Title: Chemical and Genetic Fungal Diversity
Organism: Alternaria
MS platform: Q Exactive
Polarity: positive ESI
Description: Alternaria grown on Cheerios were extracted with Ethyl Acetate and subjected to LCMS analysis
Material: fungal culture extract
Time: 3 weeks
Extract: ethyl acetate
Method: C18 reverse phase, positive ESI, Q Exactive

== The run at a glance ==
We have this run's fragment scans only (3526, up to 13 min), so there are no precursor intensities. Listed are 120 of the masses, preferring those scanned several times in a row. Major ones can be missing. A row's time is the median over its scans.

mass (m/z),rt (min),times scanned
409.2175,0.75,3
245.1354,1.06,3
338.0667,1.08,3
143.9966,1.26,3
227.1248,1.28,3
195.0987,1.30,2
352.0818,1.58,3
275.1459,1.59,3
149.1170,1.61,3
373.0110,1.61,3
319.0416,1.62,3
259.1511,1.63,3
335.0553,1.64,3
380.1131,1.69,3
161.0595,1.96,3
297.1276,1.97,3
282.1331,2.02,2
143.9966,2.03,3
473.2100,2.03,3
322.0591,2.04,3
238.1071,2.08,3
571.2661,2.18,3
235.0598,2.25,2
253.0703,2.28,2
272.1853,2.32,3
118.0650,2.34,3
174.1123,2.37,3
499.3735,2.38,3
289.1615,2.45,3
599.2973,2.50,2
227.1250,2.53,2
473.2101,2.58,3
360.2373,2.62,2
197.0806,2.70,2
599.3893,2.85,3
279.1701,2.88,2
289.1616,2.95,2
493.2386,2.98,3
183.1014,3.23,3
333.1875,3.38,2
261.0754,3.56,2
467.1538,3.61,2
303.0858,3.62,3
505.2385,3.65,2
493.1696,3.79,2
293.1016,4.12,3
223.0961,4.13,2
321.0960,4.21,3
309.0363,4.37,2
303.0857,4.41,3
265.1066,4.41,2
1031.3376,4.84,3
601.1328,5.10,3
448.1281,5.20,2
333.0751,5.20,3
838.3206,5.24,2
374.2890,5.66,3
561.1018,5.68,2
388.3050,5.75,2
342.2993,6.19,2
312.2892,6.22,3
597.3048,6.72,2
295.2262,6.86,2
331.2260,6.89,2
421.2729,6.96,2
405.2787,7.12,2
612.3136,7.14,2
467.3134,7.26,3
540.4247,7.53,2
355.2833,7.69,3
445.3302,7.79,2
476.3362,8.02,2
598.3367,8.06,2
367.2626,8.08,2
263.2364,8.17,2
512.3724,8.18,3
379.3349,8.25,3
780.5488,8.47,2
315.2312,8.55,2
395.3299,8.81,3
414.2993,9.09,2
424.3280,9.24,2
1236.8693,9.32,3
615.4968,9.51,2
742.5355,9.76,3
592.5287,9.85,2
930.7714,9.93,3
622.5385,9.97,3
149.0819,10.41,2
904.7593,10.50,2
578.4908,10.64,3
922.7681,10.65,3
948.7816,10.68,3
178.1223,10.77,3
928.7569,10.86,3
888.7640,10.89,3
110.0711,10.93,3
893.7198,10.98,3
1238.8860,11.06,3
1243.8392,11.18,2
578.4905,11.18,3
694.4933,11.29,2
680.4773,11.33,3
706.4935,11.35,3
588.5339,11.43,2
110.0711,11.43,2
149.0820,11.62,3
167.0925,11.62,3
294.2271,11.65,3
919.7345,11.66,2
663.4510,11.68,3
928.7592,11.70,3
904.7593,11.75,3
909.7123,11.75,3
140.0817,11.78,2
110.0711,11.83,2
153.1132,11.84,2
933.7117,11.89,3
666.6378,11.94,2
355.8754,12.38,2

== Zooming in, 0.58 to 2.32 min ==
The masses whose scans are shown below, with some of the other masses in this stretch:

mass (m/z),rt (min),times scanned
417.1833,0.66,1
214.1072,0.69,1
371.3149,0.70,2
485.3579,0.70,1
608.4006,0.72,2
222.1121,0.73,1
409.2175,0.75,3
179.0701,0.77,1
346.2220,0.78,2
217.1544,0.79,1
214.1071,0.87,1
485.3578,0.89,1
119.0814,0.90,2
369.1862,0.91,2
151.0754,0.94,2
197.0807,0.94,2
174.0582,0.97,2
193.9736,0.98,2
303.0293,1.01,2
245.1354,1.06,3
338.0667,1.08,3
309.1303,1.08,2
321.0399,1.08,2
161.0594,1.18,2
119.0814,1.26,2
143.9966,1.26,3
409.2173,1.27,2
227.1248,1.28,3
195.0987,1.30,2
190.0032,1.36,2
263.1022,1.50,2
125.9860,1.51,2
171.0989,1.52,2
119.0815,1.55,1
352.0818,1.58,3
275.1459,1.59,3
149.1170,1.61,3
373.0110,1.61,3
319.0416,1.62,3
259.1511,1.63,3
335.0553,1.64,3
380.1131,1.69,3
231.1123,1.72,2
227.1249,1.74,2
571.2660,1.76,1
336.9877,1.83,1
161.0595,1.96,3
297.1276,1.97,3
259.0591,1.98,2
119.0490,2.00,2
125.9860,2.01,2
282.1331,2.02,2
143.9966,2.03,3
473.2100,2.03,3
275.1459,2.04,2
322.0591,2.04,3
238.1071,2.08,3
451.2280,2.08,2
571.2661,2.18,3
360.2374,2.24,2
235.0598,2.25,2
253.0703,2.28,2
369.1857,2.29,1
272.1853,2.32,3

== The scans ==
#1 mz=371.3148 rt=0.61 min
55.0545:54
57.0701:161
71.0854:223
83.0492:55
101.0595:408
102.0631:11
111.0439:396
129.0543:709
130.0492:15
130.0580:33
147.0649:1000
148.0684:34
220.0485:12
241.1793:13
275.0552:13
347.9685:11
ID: C22H42O4, seen as [M+H]+. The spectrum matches Di(2-ethylhexyl) adipate, CCCCC(CC)COC(=O)CCCCC(=O)OCC(CC)CCCC (MSI level 2).
Peak assignments: 241.1793 = C14H25O3+ (piece *C(=O)CCCCC(=O)OCC(CC)CCCC) | 147.0649 = C6H11O4+ | 129.0543 = C6H9O3+ | 111.0439 = C6H7O2+ | 101.0595 = C5H9O2+ | 71.0854 = C5H11+ | 57.0701 = C4H9+ (piece *CCCC) | 55.0545 = C4H7+

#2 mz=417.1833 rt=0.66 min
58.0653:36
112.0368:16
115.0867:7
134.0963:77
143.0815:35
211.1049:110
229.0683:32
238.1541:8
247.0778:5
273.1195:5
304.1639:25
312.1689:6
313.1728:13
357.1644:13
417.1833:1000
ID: Best ion formula, uncertain: C16H30N2NaO9+. Another ion of the same compound would help confirm this. (p = 0.78).
Peak assignments: 417.1833 = C16H30N2NaO9+ (precursor) | 357.1644 = C16H25N2O7+ | 313.1728 = C13H26N2NaO5+ | 247.0778 = C8H16NaO7+ | 229.0683 = C8H14NaO6+ | 211.1049 = C8H16N2NaO3+ | 143.0815 = C6H11N2O2+ | 134.0963 = C9H12N+ | 115.0867 = C5H11N2O+ | 112.0368 = C3H7NNaO2+ | 58.0653 = C3H8N+

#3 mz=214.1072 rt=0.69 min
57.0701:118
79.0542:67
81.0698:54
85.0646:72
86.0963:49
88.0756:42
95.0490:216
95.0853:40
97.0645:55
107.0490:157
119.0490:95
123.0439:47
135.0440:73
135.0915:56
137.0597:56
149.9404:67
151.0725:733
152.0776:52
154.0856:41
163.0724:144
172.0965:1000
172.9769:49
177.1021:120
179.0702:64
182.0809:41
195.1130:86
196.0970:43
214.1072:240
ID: Composition C10H16NO4+; not identified further. (p = 0.95).
Peak assignments: 214.1072 = C10H16NO4+ (precursor) | 196.0970 = C10H14NO3+ loss of H2O | 182.0809 = C9H12NO3+ loss of CH4O | 179.0702 = C10H11O3+ loss of H2O + NH3 | 172.0965 = C8H14NO3+ loss of C2H2O | 154.0856 = C8H12NO2+ loss of C2H4O2 | 137.0597 = C8H9O2+ loss of C2H7NO2 | 135.0440 = C8H7O2+ | 123.0439 = C7H7O2+ loss of C3H9NO2 | 119.0490 = C8H7O+ | 107.0490 = C7H7O+ | 97.0645 = C6H9O+ | 95.0853 = C7H11+ | 95.0490 = C6H7O+ | 85.0646 = C5H9O+ | 81.0698 = C6H9+ | 79.0542 = C6H7+ | 57.0701 = C4H9+

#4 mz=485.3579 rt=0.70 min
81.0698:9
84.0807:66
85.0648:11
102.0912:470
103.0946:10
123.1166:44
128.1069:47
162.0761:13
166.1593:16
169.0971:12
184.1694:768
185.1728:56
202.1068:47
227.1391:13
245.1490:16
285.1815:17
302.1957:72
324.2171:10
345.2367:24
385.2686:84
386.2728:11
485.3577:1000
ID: C26H49N2O6+; most likely C26H48N2O6 as [M+H]+. No structure assigned. (p = 0.98).
Peak assignments: 485.3577 = C26H49N2O6+ (precursor) | 385.2686 = C20H37N2O5+ | 302.1957 = C15H28NO5+ | 202.1068 = C9H16NO4+ | 184.1694 = C11H22NO+ | 128.1069 = C7H14NO+ | 123.1166 = C9H15+ | 102.0912 = C5H12NO+ | 84.0807 = C5H10N+
Structure candidates for C26H48N2O6 [M+H]+, most likely first: CC1(C)CC(OC(=O)CCC(=O)OC2CC(C)(C)N(CCO)C(C)(C)C2)CC(C)(C)N1CCO 0.49 | CCON1C(C)(C)CC(OC(=O)CCC(=O)OC2CC(C)(C)N(OCC)C(C)(C)C2)CC1(C)C 0.05 | none of these 0.46

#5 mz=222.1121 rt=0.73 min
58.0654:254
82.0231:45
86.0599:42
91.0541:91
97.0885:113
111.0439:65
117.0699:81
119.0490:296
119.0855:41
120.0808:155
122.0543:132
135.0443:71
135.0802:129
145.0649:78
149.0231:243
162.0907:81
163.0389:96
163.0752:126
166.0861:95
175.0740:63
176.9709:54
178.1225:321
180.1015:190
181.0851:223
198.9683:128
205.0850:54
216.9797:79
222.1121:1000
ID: Composition C12H16NO3+; not identified further. (p = 1.00).
Peak assignments: 222.1121 = C12H16NO3+ (precursor) | 205.0850 = C12H13O3+ loss of NH3 | 181.0851 = C10H13O3+ loss of C2H3N | 180.1015 = C10H14NO2+ loss of C2H2O | 178.1225 = C11H16NO+ loss of CO2 | 166.0861 = C9H12NO2+ loss of C3H4O | 163.0752 = C10H11O2+ loss of C2H5NO | 163.0389 = C9H7O3+ loss of C3H9N | 162.0907 = C10H12NO+ loss of C2H4O2 | 149.0231 = C8H5O3+ loss of C4H11N | 145.0649 = C10H9O+ loss of C2H7NO2 | 135.0802 = C9H11O+ loss of C3H5NO2 | 135.0443 = C8H7O2+ loss of C4H9NO | 119.0855 = C9H11+ | 119.0490 = C8H7O+ | 117.0699 = C9H9+ | 111.0439 = C6H7O2+ | 91.0541 = C7H7+

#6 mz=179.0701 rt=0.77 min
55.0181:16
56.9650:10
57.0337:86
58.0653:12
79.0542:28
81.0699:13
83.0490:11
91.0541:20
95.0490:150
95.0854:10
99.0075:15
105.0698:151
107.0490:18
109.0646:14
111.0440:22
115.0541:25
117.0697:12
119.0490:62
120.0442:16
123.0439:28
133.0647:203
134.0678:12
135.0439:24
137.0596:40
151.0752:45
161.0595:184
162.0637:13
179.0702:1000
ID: C10H11O3+; most likely C10H10O3 as [M+H]+. No structure assigned. (p = 0.86).
Peak assignments: 179.0702 = C10H11O3+ (precursor) | 161.0595 = C10H9O2+ loss of H2O | 151.0752 = C9H11O2+ loss of CO | 137.0596 = C8H9O2+ loss of C2H2O | 135.0439 = C8H7O2+ loss of C2H4O | 133.0647 = C9H9O+ loss of CH2O2 | 123.0439 = C7H7O2+ loss of C3H4O | 119.0490 = C8H7O+ loss of C2H4O2 | 117.0697 = C9H9+ loss of CH2O3 | 115.0541 = C9H7+ loss of CH2O2 + H2O | 111.0440 = C6H7O2+ loss of C4H4O | 109.0646 = C7H9O+ loss of C3H2O2 | 107.0490 = C7H7O+ loss of C3H4O2 | 105.0698 = C8H9+ loss of C2H2O3 | 99.0075 = C4H3O3+ loss of C6H8 | 95.0854 = C7H11+ loss of C3O3 | 95.0490 = C6H7O+ loss of C4H4O2 | 91.0541 = C7H7+ loss of C3H4O3 | 83.0490 = C5H7O+ loss of C5H4O2 | 81.0699 = C6H9+ loss of C4H2O3 | 79.0542 = C6H7+ | 57.0337 = C3H5O+ | 55.0181 = C3H3O+

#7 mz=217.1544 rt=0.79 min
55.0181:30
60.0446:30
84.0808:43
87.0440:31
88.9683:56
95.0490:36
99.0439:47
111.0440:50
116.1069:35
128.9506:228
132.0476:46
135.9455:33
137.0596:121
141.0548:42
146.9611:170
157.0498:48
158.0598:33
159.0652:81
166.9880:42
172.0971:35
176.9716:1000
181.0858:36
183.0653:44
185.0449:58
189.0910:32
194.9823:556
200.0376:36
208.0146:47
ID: Best ion formula, uncertain: C10H21N2O3+. The call may need more than this one scan. Much of the strong signal is not assigned to this ion.

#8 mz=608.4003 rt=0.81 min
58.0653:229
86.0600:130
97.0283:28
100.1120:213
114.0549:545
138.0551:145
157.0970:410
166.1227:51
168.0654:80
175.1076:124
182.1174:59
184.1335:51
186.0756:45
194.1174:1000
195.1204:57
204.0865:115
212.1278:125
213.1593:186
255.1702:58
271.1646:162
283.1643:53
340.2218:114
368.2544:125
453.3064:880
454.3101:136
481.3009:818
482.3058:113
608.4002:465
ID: C31H54N5O7+; most likely C31H53N5O7 as [M+H]+. No structure assigned. (p = 1.00).
Peak assignments: 608.4002 = C31H54N5O7+ (precursor) | 481.3009 = C24H41N4O6+ | 453.3064 = C23H41N4O5+ | 368.2544 = C19H34N3O4+ | 340.2218 = C17H30N3O4+ | 283.1643 = C14H23N2O4+ | 271.1646 = C13H23N2O4+ | 255.1702 = C13H23N2O3+ | 213.1593 = C11H21N2O2+ | 212.1278 = C11H18NO3+ | 204.0865 = C8H14NO5+ | 194.1174 = C11H16NO2+ | 186.0756 = C8H12NO4+ | 184.1335 = C10H18NO2+ | 182.1174 = C10H16NO2+ | 175.1076 = C7H15N2O3+ | 168.0654 = C8H10NO3+ | 166.1227 = C10H16NO+ | 157.0970 = C7H13N2O2+ | 138.0551 = C7H8NO2+ | 114.0549 = C5H8NO2+ | 100.1120 = C6H14N+ | 86.0600 = C4H8NO+ | 58.0653 = C3H8N+
Structure candidates for C31H53N5O7 [M+H]+, most likely first: CCC(C)C1NC(=O)C2CCCN2C(=O)C(C(C)CC)OC(=O)CCNC(=O)C(C)N(C)C(=O)C(C(C)CC)N(C)C1=O 0.07 | CCC(C)C1N=C(O)C2CCCN2C(=O)C(CC(C)C)OC(=O)CCN=C(O)C(C)N(C)C(=O)C(C(C)CC)N(C)C1=O 0.06 | none of these 0.87

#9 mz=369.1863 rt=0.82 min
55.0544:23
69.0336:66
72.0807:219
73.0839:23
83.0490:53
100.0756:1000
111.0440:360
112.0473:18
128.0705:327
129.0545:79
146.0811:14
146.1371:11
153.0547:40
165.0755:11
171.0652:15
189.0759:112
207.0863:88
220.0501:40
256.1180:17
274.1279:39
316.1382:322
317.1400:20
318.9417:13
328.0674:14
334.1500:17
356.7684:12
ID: C14H29N2O9+; most likely C14H25NO9 as [M+NH4]+. No structure assigned. (p = 0.94). Class: Carboxylic acids and derivatives.
Peak assignments: 316.1382 = C14H22NO7+ loss of 2 H2O + NH3 | 207.0863 = C8H15O6+ | 189.0759 = C8H13O5+ | 129.0545 = C6H9O3+ | 128.0705 = C6H10NO2+ | 111.0440 = C6H7O2+ | 100.0756 = C5H10NO+ | 83.0490 = C5H7O+ | 72.0807 = C4H10N+ | 69.0336 = C4H5O+

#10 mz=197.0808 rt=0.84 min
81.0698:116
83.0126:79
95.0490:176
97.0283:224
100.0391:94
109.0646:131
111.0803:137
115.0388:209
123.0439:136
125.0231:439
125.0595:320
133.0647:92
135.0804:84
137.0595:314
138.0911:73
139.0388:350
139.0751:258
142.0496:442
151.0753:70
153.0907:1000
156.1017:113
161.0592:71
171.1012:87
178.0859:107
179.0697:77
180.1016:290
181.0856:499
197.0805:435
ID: Composition C10H13O4+; not identified further. (p = 0.99).
Peak assignments: 197.0805 = C10H13O4+ (precursor) | 179.0697 = C10H11O3+ loss of H2O | 161.0592 = C10H9O2+ loss of 2 H2O | 153.0907 = C9H13O2+ loss of CO2 | 151.0753 = C9H11O2+ loss of CH2O2 | 139.0751 = C8H11O2+ loss of C2H2O2 | 139.0388 = C7H7O3+ loss of C3H6O | 137.0595 = C8H9O2+ loss of C2H4O2 | 135.0804 = C9H11O+ loss of CH2O3 | 133.0647 = C9H9O+ loss of CH2O2 + H2O | 125.0595 = C7H9O2+ loss of C3H4O2 | 125.0231 = C6H5O3+ loss of C4H8O | 123.0439 = C7H7O2+ loss of C3H6O2 | 115.0388 = C5H7O3+ loss of C5H6O | 111.0803 = C7H11O+ loss of C3H2O3 | 109.0646 = C7H9O+ loss of C3H4O3 | 97.0283 = C5H5O2+ | 95.0490 = C6H7O+ | 83.0126 = C4H3O2+ | 81.0698 = C6H9+

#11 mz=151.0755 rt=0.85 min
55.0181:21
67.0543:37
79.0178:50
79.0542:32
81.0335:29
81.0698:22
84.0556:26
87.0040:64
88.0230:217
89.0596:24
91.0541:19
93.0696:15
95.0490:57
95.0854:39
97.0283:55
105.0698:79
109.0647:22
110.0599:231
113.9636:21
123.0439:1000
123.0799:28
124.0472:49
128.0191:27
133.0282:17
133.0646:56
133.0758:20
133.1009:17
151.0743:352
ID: Composition C9H11O2+; not identified further. (p = 0.99).
Peak assignments: 151.0743 = C9H11O2+ (precursor) | 133.0646 = C9H9O+ loss of H2O | 123.0439 = C7H7O2+ loss of C2H4 | 105.0698 = C8H9+ loss of CH2O2 | 97.0283 = C5H5O2+ loss of C4H6 | 95.0490 = C6H7O+ loss of C3H4O | 79.0178 = C5H3O+ loss of C4H8O

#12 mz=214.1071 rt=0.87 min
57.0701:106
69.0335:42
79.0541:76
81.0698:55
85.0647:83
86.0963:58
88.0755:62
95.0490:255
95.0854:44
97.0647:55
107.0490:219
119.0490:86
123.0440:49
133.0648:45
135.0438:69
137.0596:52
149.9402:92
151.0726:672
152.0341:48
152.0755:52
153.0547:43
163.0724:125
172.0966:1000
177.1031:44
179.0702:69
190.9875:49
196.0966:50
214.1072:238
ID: Composition C10H16NO4+; not identified further. (p = 1.00).
Peak assignments: 214.1072 = C10H16NO4+ (precursor) | 196.0966 = C10H14NO3+ loss of H2O | 179.0702 = C10H11O3+ loss of H2O + NH3 | 172.0966 = C8H14NO3+ loss of C2H2O | 153.0547 = C8H9O3+ loss of C2H7NO | 152.0341 = C7H6NO3+ | 137.0596 = C8H9O2+ loss of C2H7NO2 | 135.0438 = C8H7O2+ | 133.0648 = C9H9O+ | 123.0440 = C7H7O2+ loss of C3H9NO2 | 119.0490 = C8H7O+ | 107.0490 = C7H7O+ | 97.0647 = C6H9O+ | 95.0854 = C7H11+ | 95.0490 = C6H7O+ | 85.0647 = C5H9O+ | 81.0698 = C6H9+ | 79.0541 = C6H7+ | 69.0335 = C4H5O+ | 57.0701 = C4H9+

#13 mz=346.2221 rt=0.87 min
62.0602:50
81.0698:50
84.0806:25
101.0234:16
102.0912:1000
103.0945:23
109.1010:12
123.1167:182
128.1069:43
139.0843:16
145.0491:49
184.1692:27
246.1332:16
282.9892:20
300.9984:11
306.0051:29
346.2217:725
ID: C17H32NO6+; most likely C17H31NO6 as [M+H]+. No structure assigned. (p = 0.99).
Peak assignments: 346.2217 = C17H32NO6+ (precursor) | 145.0491 = C6H9O4+ | 128.1069 = C7H14NO+ | 123.1167 = C9H15+ | 102.0912 = C5H12NO+ | 81.0698 = C6H9+ | 62.0602 = C2H8NO+
Structure candidates for C17H31NO6 [M+H]+, most likely first: CC1(C)CC(OC(=O)CCC(=O)OCCO)CC(C)(C)N1CCO (in silico) 0.16 | CC1(C)CC(OCCOC(=O)CCC(=O)O)CC(C)(C)N1CCO (in silico) 0.05 | none of these 0.79

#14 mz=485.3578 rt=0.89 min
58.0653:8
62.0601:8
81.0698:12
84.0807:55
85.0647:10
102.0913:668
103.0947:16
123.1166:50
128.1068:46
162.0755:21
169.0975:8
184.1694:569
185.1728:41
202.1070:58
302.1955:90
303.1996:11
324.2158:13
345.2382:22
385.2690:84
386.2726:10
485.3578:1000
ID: C26H49N2O6+; most likely C26H48N2O6 as [M+H]+. No structure assigned. (p = 0.98).
Peak assignments: 485.3578 = C26H49N2O6+ (precursor) | 385.2690 = C20H37N2O5+ | 302.1955 = C15H28NO5+ | 202.1070 = C9H16NO4+ | 184.1694 = C11H22NO+ | 128.1068 = C7H14NO+ | 123.1166 = C9H15+ | 102.0913 = C5H12NO+ | 84.0807 = C5H10N+
Structure candidates for C26H48N2O6 [M+H]+, most likely first: CC1(C)CC(OC(=O)CCC(=O)OC2CC(C)(C)N(CCO)C(C)(C)C2)CC(C)(C)N1CCO 0.49 | CCON1C(C)(C)CC(OC(=O)CCC(=O)OC2CC(C)(C)N(OCC)C(C)(C)C2)CC1(C)C 0.05 | none of these 0.46

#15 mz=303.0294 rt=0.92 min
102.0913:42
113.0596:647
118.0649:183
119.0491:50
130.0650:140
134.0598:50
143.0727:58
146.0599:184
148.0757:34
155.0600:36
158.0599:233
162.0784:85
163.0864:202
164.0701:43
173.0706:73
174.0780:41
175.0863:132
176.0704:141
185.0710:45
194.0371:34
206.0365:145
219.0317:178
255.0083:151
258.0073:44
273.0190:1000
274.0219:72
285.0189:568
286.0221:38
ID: C12H13Cl2N2O3+; most likely C12H12Cl2N2O3 as [M+H]+. No structure assigned. (p = 0.92).
Peak assignments: 285.0189 = C12H11Cl2N2O2+ loss of H2O | 273.0190 = C11H11Cl2N2O2+ loss of CH2O | 258.0073 = C11H10Cl2NO2+ loss of CH3NO | 255.0083 = C11H9Cl2N2O+ loss of CH4O2 | 219.0317 = C11H8ClN2O+ | 206.0365 = C11H9ClNO+ loss of CH4ClNO2 | 185.0710 = C11H9N2O+ | 176.0704 = C10H10NO2+ | 175.0863 = C10H11N2O+ | 173.0706 = C10H9N2O+ | 164.0701 = C9H10NO2+ | 163.0864 = C9H11N2O+ | 158.0599 = C10H8NO+ | 146.0599 = C9H8NO+ | 134.0598 = C8H8NO+ | 130.0650 = C9H8N+ | 119.0491 = C8H7O+ | 118.0649 = C8H8N+ | 113.0596 = C6H9O2+

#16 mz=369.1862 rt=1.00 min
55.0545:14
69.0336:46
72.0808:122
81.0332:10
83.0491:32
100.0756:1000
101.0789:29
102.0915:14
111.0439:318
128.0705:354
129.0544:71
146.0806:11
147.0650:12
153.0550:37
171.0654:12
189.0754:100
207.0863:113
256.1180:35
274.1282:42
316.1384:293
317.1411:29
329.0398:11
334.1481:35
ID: C14H29N2O9+; most likely C14H25NO9 as [M+NH4]+. No structure assigned. (p = 0.94).
Peak assignments: 316.1384 = C14H22NO7+ loss of 2 H2O + NH3 | 274.1282 = C12H20NO6+ | 207.0863 = C8H15O6+ | 189.0754 = C8H13O5+ | 129.0544 = C6H9O3+ | 128.0705 = C6H10NO2+ | 111.0439 = C6H7O2+ | 100.0756 = C5H10NO+ | 72.0808 = C4H10N+ | 69.0336 = C4H5O+

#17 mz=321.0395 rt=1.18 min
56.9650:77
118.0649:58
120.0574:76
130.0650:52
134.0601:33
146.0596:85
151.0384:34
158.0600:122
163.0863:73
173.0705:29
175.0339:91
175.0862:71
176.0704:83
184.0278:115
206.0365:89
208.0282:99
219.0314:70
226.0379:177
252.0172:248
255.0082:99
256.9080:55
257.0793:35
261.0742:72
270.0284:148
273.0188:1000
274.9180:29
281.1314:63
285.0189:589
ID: [M+H]+ of C12H14Cl2N2O4; a weak lead is NC(=O)c1ccc(C(O)C(CO)NC(=O)C(Cl)Cl)cc1 or something close to it. (p = 0.50).
Peak assignments: 285.0189 = C12H11Cl2N2O2+ loss of 2 H2O | 273.0188 = C11H11Cl2N2O2+ loss of CH4O2 | 255.0082 = C11H9Cl2N2O+ | 226.0379 = C11H11ClO3+• | 219.0314 = C11H8ClN2O+ | 208.0282 = C8H12Cl2NO+ | 206.0365 = C11H9ClNO+ | 184.0278 = C6H12Cl2NO+ | 176.0704 = C10H10NO2+ | 175.0862 = C10H11N2O+ | 163.0863 = C9H11N2O+ | 158.0600 = C10H8NO+ | 146.0596 = C9H8NO+ | 130.0650 = C9H8N+ | 120.0574 = C5H11ClN+ | 118.0649 = C8H8N+
Structure candidates for C12H14Cl2N2O4 [M+H]+, most likely first: NC(=O)c1ccc(C(O)C(CO)NC(=O)C(Cl)Cl)cc1 0.36 | O=CNc1ccc(C(O)C(CO)NC(=O)C(Cl)Cl)cc1 (in silico) 0.03 | none of these 0.61

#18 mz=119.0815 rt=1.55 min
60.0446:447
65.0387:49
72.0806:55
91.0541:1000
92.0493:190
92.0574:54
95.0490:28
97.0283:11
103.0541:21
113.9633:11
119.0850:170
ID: Composition C4H11N2O2+; not identified further.

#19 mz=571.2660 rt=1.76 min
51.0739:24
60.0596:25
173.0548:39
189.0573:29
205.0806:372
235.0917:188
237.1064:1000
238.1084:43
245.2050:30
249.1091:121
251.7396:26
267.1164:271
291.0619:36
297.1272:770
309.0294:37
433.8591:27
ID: Composition C18H36N12NaO8+; not identified further. (p = 0.98).
Peak assignments: 237.1064 = C7H14N6NaO2+ | 205.0806 = C6H10N6NaO+

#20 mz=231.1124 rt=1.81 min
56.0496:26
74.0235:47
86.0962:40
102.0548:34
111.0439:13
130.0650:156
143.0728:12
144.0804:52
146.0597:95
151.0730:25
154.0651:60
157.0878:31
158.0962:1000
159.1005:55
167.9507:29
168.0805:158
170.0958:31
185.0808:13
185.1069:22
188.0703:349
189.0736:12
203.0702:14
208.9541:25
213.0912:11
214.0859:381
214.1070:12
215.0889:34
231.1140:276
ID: Putatively Tetrahydroharman-3-carboxylic acid (C13H14N2O2, [M+H]+): CC1NC(C(=O)O)Cc2c1[nH]c1ccccc21.
Peak assignments: 231.1140 = C13H15N2O2+ (precursor) | 214.0859 = C13H12NO2+ loss of NH3 | 188.0703 = C11H10NO2+ loss of C2H5N | 185.1069 = C12H13N2+ loss of CH2O2 | 170.0958 = C12H12N+ loss of CH3NO2 | 168.0805 = C12H10N+ loss of CH5NO2 | 158.0962 = C11H12N+ loss of C2H3NO2 | 154.0651 = C11H8N+ loss of C2H7NO2 | 146.0597 = C9H8NO+ loss of C4H7NO | 144.0804 = C10H10N+ loss of C3H5NO2 | 130.0650 = C9H8N+ indolylmethyl (quinolinium) | 102.0548 = C4H8NO2+ | 74.0235 = C2H4NO2+ | 56.0496 = C3H6N+

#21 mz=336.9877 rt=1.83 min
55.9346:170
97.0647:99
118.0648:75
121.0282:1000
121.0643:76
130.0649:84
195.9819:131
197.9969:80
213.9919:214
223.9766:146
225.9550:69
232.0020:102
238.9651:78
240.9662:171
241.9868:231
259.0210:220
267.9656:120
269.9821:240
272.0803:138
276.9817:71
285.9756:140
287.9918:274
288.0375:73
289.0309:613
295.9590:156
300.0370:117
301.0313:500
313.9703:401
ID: By mass alone: 130.0649 C9H8N+, 121.0643 C8H9O+, 118.0648 C8H8N+, 97.0647 C6H9O+.

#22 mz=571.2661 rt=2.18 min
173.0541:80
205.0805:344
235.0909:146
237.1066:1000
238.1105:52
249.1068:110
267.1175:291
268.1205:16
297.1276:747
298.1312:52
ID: Composition C18H36N12NaO8+; not identified further. (p = 0.98).
Peak assignments: 237.1066 = C7H14N6NaO2+ | 235.0909 = C7H12N6NaO2+ | 205.0805 = C6H10N6NaO+

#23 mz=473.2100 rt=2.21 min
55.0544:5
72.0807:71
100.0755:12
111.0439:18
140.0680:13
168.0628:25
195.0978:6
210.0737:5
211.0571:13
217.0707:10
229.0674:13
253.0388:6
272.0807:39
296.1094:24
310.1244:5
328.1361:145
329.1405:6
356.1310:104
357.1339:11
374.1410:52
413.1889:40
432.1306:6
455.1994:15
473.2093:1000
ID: C19H34N2NaO10+; most likely C19H34N2O10 as [M+Na]+. No structure assigned. (p = 0.86).
Peak assignments: 473.2093 = C19H34N2NaO10+ (precursor) | 455.1994 = C19H32N2NaO9+ loss of H2O | 413.1889 = C17H30N2NaO8+ loss of C2H4O2 | 374.1410 = C14H25NNaO9+ loss of C5H9NO | 356.1310 = C14H23NNaO8+ | 328.1361 = C13H23NNaO7+ | 296.1094 = C12H19NNaO6+ | 229.0674 = C8H14NaO6+ | 217.0707 = C9H13O6+ | 211.0571 = C8H12NaO5+ | 195.0978 = C6H15N2O5+ | 168.0628 = C6H11NNaO3+ | 140.0680 = C5H11NNaO2+ | 111.0439 = C6H7O2+ | 100.0755 = C5H10NO+ | 72.0807 = C4H10N+

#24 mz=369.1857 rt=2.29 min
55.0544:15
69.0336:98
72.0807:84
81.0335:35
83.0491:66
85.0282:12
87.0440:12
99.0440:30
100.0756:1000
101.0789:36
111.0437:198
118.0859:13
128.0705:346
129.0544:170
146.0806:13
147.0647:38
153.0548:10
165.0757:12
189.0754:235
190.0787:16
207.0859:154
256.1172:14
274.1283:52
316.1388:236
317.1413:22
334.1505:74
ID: C14H29N2O9+; most likely C14H25NO9 as [M+NH4]+. No structure assigned. (p = 0.94).
Peak assignments: 316.1388 = C14H22NO7+ loss of 2 H2O + NH3 | 274.1283 = C12H20NO6+ | 207.0859 = C8H15O6+ | 189.0754 = C8H13O5+ | 129.0544 = C6H9O3+ | 128.0705 = C6H10NO2+ | 111.0437 = C6H7O2+ | 100.0756 = C5H10NO+ | 83.0491 = C5H7O+ | 72.0807 = C4H10N+ | 69.0336 = C4H5O+

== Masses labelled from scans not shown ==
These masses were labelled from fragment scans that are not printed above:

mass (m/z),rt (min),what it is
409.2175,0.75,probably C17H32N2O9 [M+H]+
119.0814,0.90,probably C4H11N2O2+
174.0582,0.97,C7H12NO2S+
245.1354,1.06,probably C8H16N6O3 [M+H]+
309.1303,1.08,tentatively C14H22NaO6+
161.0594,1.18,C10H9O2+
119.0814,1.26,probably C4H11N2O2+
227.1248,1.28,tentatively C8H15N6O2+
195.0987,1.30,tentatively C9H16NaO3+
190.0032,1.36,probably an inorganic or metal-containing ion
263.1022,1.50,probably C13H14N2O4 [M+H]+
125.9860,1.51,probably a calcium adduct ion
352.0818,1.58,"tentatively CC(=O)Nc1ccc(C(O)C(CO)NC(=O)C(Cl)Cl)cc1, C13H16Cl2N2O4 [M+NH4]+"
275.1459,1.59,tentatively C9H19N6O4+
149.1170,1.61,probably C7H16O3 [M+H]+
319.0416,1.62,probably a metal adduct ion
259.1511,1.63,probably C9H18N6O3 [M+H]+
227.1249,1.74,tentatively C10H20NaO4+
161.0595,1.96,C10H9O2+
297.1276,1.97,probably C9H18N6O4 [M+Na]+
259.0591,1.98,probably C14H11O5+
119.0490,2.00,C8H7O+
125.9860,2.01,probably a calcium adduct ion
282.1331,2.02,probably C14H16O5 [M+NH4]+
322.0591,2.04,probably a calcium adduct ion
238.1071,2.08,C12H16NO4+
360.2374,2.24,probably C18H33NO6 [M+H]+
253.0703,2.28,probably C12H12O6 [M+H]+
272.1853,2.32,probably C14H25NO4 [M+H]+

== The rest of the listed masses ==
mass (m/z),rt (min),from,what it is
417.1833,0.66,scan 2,tentatively C16H30N2NaO9+
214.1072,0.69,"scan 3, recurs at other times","C10H16NO4+ (perhaps background, or a peak's tail)"
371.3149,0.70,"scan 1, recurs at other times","putatively Di(2-ethylhexyl) adipate, C22H42O4 [M+H]+, usually a lab contaminant (perhaps background, or a peak's tail)"
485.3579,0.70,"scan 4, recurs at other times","probably C26H48N2O6 [M+H]+ (perhaps background, or a peak's tail)"
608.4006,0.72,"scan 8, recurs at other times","probably C31H53N5O7 [M+H]+ (perhaps background, or a peak's tail)"
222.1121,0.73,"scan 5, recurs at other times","C12H16NO3+ (perhaps background, or a peak's tail)"
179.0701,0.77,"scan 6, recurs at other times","probably C10H10O3 [M+H]+ (perhaps background, or a peak's tail)"
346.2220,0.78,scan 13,probably C17H31NO6 [M+H]+
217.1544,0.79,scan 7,tentatively C10H21N2O3+ (the spectrum may be mixed)
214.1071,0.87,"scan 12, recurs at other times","C10H16NO4+ (perhaps background, or a peak's tail)"
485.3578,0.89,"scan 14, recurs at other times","probably C26H48N2O6 [M+H]+ (perhaps background, or a peak's tail)"
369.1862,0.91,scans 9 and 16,probably C14H25NO9 [M+NH4]+
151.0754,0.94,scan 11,C9H11O2+
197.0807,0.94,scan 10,C10H13O4+
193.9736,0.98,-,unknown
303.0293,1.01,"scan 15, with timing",probably [M+H-H2O]+ of the molecule that gives 321.0399 (tentatively NC(=O)c1ccc(C(O)C(CO)NC(=O)C(Cl)Cl)cc1 or an isomer)
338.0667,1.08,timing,probably [M+NH4]+ of the molecule that gives 321.0399 (tentatively NC(=O)c1ccc(C(O)C(CO)NC(=O)C(Cl)Cl)cc1 or an isomer)
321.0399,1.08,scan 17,"tentatively NC(=O)c1ccc(C(O)C(CO)NC(=O)C(Cl)Cl)cc1 or an isomer, C12H14Cl2N2O4 [M+H]+"
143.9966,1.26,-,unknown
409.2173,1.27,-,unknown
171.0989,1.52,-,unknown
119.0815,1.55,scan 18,probably C4H11N2O2+
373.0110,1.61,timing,probably [M+K]+ of the molecule that gives 352.0818 (tentatively CC(=O)Nc1ccc(C(O)C(CO)NC(=O)C(Cl)Cl)cc1)
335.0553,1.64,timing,probably [M+H]+ of the molecule that gives 352.0818 (tentatively CC(=O)Nc1ccc(C(O)C(CO)NC(=O)C(Cl)Cl)cc1)
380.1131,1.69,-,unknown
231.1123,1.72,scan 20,"putatively Tetrahydroharman-3-carboxylic acid, C13H14N2O2 [M+H]+"
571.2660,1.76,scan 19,C18H36N12NaO8+
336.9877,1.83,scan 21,unknown
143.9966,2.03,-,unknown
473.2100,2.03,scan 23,probably C19H34N2O10 [M+Na]+
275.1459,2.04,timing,probably [M+H]+ of the molecule that gives 297.1276 (C9H18N6O4)
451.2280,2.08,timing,probably [M+H]+ of the molecule that gives 473.2100 (C19H34N2O10)
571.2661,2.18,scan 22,C18H36N12NaO8+
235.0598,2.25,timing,probably [M+H-H2O]+ of the molecule that gives 253.0703 (C12H12O6)
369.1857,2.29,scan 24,probably C14H25NO9 [M+NH4]+

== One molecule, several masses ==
- At 1.08 min, 3 masses probably come from one molecule, tentatively NC(=O)c1ccc(C(O)C(CO)NC(=O)C(Cl)Cl)cc1 or an isomer (C12H14Cl2N2O4): 321.0399 [M+H]+, 338.0667 [M+NH4]+ and 303.0293 [M+H-H2O]+.
- At 1.58 min, 3 masses probably come from one molecule, tentatively CC(=O)Nc1ccc(C(O)C(CO)NC(=O)C(Cl)Cl)cc1 (C13H16Cl2N2O4): 352.0818 [M+NH4]+, 335.0553 [M+H]+ and 373.0110 [M+K]+.
- At 1.97 min, 2 masses probably come from one molecule, C9H18N6O4: 297.1276 [M+Na]+ and 275.1459 [M+H]+.
- At 2.03 min, 2 masses probably come from one molecule, C19H34N2O10: 473.2100 [M+Na]+ and 451.2280 [M+H]+.
- At 2.28 min, 2 masses probably come from one molecule, C12H12O6: 253.0703 [M+H]+ and 235.0598 [M+H-H2O]+.